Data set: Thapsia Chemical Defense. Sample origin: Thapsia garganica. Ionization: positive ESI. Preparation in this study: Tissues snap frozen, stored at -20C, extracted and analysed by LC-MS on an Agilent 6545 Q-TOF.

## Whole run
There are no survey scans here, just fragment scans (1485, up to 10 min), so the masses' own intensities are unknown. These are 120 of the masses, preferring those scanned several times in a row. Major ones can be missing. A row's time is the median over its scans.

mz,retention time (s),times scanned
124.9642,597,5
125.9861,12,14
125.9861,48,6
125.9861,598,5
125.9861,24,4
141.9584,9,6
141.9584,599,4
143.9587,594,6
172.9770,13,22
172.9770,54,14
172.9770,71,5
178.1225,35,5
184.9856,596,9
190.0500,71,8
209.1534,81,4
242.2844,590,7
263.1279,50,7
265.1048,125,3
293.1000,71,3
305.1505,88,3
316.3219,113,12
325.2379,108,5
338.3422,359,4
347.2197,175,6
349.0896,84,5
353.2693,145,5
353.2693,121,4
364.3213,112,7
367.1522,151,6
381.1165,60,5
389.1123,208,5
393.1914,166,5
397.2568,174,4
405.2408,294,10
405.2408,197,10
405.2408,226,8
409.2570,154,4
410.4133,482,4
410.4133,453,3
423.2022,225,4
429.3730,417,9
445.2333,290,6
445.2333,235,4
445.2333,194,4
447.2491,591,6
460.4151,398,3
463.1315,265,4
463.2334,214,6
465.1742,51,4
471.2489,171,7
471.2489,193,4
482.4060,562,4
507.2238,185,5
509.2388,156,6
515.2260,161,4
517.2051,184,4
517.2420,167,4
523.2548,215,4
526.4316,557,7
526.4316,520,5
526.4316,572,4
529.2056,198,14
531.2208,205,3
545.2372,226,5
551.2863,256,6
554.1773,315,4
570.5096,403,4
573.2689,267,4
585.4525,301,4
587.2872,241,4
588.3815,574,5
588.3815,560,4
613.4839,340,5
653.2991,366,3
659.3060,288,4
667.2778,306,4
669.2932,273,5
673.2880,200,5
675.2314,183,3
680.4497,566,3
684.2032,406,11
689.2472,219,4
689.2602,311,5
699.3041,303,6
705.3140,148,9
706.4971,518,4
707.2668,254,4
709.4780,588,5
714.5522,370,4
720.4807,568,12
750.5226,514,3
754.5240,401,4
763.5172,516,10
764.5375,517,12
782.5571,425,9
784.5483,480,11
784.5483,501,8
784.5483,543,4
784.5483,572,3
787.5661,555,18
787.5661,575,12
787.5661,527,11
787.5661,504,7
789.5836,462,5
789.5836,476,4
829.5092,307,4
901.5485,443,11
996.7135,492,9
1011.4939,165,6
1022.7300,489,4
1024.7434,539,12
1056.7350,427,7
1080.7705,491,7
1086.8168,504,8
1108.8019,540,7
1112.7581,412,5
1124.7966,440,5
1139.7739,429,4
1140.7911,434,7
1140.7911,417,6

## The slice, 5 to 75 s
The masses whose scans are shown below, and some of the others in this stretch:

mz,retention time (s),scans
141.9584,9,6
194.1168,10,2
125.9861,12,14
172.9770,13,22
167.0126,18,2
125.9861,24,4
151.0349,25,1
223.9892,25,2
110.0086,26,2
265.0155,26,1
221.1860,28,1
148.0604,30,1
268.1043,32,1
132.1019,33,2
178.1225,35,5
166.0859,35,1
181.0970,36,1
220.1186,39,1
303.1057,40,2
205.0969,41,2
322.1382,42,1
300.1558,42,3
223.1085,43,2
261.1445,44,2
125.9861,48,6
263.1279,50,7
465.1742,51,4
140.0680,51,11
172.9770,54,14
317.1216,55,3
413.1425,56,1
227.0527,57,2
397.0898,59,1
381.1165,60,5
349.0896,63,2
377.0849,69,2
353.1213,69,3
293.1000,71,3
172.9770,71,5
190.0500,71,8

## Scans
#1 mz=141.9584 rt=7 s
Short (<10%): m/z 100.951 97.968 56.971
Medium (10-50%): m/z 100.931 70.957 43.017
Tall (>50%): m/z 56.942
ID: Likely inorganic or metal-containing ion.

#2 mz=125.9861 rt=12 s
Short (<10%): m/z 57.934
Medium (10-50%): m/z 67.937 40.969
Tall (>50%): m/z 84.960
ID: Likely inorganic or metal-containing ion.

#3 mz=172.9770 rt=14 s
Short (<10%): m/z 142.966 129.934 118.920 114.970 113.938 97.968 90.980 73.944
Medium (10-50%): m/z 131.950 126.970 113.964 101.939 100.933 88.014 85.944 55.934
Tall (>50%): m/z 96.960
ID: Likely inorganic or metal-containing ion.

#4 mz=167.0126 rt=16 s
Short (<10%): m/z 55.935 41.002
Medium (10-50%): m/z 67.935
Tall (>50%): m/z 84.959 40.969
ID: Likely inorganic or metal-containing ion.

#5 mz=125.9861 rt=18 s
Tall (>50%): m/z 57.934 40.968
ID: Likely inorganic or metal-containing ion.

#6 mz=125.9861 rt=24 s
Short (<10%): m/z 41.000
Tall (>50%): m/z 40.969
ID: Likely inorganic or metal-containing ion. A better scan would help confirm this.

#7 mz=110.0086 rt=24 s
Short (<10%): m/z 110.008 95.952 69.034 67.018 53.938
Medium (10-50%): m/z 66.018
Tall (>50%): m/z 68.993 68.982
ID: Neutral losses: CO2 to 66.018. Best ion formula, uncertain: CH4NO5+. Much of the strong signal is not assigned to this ion.

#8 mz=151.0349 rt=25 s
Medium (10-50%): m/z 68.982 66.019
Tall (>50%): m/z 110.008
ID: Best ion formula, uncertain: C3H7N2O5+. This ion alone may not settle the call.

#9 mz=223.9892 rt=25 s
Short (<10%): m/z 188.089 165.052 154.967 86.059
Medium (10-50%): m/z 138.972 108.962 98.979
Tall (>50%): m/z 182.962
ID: Likely inorganic or metal-containing ion. A better scan would help confirm this.

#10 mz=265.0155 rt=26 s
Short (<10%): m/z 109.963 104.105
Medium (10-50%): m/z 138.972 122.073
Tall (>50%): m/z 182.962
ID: Likely inorganic or metal-containing ion.

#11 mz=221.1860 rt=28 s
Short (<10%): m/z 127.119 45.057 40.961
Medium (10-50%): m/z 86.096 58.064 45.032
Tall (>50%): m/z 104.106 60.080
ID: Best ion formula, uncertain: C10H25N2O3+.

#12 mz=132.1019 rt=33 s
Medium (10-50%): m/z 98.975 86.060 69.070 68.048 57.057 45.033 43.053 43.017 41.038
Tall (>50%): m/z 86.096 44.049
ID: Neutral losses: CH2O2 to 86.096, C2H6O to 86.060, C3H9NO2 to 41.038. [M+H]+ of C6H13NO2; a weak lead is Isoleucine, CCC(C)C(N)C(=O)O or something close to it.

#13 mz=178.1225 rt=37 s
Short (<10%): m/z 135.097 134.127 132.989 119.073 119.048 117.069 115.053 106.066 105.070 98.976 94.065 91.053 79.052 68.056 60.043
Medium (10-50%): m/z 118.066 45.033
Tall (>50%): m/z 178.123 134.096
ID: Ion C11H16NO+, likely [M+H]+ of C11H15NO; structure open.

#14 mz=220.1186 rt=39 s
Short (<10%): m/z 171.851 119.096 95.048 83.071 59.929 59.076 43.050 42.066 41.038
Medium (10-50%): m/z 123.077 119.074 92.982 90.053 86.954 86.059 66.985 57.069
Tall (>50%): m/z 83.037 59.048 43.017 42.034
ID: Ion C9H18NO5+, likely [M+H]+ of C9H17NO5; structure open.
Possible structures for C9H17NO5 [M+H]+ (probability):
  33% pantothenic acid, CC(C)(CO)C(O)C(=O)NCCC(=O)O
  67% other

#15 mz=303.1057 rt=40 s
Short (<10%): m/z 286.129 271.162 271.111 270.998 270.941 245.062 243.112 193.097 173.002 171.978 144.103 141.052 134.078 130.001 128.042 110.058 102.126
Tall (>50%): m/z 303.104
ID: Neutral losses: C6H10O5 to 141.052. Best ion formula, uncertain: C11H20NaO8+. A better scan would help confirm this.

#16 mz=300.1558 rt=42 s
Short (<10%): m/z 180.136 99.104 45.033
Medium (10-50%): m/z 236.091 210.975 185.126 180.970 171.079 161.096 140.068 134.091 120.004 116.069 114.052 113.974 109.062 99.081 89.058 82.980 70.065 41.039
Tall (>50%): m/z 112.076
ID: By mass alone: 70.065 C4H8N+, 45.033 C2H5O+, 41.039 C3H5+. Formula candidates: C13H22N3O5+, score 0.10.

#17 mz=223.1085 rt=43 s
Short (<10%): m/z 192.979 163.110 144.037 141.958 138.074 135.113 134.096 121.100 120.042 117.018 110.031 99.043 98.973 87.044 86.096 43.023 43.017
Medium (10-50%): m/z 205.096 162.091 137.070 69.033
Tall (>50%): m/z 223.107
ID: Best ion formula, uncertain: C11H15N2O3+.

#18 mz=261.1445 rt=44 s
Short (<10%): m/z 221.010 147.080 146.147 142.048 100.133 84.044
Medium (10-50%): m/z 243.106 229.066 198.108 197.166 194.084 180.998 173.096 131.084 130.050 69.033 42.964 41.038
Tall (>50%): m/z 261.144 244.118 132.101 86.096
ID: Neutral losses: NH3 to 244.118, C5H7NO3 to 132.101. [M+H]+ of C11H20N2O5; a weak lead is gamma-Glutamylleucine, CC(C)CC(NC(=O)CCC(N)C(=O)O)C(=O)O or something close to it.
Possible structures for C11H20N2O5 [M+H]+ (probability):
  38% gamma-Glutamylleucine, CC(C)CC(NC(=O)CCC(N)C(=O)O)C(=O)O
  28% gamma-Glu-Ile, CCC(C)C(NC(=O)CCC(N)C(=O)O)C(=O)O
  7% 2-[[(4S)-4-amino-4-carboxybutanoyl]amino]hexanoic acid, CCCCC(NC(=O)CCC(N)C(=O)O)C(=O)O
  27% other

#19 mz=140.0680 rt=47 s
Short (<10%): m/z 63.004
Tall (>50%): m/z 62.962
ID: Likely inorganic or metal-containing ion. A better scan would help confirm this.

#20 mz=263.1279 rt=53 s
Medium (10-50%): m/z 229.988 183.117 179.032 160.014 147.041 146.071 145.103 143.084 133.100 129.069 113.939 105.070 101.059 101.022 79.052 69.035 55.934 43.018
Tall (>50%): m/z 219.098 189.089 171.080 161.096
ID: Ion C15H19O4+, likely [M+H]+ of C15H18O4; structure open.
Possible structures for C15H18O4 [M+H]+ (probability):
  15% Artemisin, CC1=C2C3OC(=O)C(C)C3C(O)CC2(C)C=CC1=O
  5% Austricine, CC1=CC(=O)C2=C(C)CC(O)C3C(C)C(=O)OC3C12
  3% CC1=CC(=O)C23OC2(C)CCC(C(C)C(=O)O)C=C13
  77% other

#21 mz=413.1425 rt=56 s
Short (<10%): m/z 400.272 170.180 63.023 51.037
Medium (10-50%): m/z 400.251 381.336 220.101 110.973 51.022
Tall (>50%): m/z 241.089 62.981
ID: By mass alone: 63.023 C5H3+, 51.022 C4H3+.

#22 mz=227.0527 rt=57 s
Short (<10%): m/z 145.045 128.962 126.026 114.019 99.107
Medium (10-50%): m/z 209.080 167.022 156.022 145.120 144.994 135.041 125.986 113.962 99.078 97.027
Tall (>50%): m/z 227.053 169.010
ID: Best ion formula, uncertain: C8H12NaO6+. A better scan would help confirm this.

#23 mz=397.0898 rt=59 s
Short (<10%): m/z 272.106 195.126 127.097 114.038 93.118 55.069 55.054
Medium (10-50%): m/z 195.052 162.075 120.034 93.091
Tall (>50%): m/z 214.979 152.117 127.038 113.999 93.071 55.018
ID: By mass alone: 55.054 C4H7+, 55.018 C3H3O+.

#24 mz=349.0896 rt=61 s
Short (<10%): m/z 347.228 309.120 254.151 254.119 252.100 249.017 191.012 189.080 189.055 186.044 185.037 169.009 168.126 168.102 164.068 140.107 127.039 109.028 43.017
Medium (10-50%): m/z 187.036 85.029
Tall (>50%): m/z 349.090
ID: Neutral losses: C6H10O5 to 187.036. Ion C15H18NaO8+, likely [M+Na]+ of C15H18O8; structure open. A better scan would help confirm this.
Possible structures for C15H18O8 [M+Na]+ (probability):
  12% O=C(O)C=Cc1ccccc1OC1OC(CO)C(O)C(O)C1O
  3% O=C(C=C(O)c1ccccc1)OC1OC(CO)C(O)C(O)C1O
  3% O=CC=Cc1ccc(O)c(OC2OC(CO)C(O)C(O)C2O)c1
  82% other

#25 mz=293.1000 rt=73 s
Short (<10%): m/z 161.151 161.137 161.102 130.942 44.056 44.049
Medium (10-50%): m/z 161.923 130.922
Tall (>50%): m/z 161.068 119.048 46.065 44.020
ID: Best ion formula, uncertain: C15H17O6+. A better scan would help confirm this. Much of the strong signal is not assigned to this ion.

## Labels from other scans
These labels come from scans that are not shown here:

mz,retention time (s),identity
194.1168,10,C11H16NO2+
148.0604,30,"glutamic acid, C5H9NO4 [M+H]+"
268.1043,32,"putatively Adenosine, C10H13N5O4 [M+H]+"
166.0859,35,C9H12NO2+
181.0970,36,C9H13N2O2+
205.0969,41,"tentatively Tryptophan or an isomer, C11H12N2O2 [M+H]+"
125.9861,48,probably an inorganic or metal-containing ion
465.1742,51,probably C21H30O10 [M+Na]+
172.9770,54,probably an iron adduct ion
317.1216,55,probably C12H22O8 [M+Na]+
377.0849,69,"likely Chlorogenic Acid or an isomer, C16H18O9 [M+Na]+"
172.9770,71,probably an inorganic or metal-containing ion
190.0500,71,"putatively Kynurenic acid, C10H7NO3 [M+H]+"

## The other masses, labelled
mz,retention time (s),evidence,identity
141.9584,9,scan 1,probably an inorganic or metal-containing ion
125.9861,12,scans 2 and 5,probably an inorganic or metal-containing ion
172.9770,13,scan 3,probably an inorganic or metal-containing ion
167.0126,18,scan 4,probably an inorganic or metal-containing ion
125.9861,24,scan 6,probably an inorganic or metal-containing ion
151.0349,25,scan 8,tentatively C3H7N2O5+
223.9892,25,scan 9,probably an inorganic or metal-containing ion
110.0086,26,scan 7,tentatively CH4NO5+ (the spectrum may be mixed)
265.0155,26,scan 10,probably an inorganic or metal-containing ion
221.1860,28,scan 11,tentatively C10H25N2O3+
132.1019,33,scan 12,"tentatively Isoleucine or an isomer, C6H13NO2 [M+H]+"
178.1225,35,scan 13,probably C11H15NO [M+H]+
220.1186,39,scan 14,probably C9H17NO5 [M+H]+
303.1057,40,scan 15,tentatively C11H20NaO8+
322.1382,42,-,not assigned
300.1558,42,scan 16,not assigned
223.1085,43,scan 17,tentatively C11H15N2O3+
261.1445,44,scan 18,"tentatively gamma-Glutamylleucine or an isomer, C11H20N2O5 [M+H]+"
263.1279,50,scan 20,probably C15H18O4 [M+H]+
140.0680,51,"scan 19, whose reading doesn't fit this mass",not assigned
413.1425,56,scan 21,not assigned
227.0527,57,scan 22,tentatively C8H12NaO6+
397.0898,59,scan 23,not assigned
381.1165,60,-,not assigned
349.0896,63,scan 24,probably C15H18O8 [M+Na]+
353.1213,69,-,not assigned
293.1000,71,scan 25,tentatively C15H17O6+ (the spectrum may be mixed)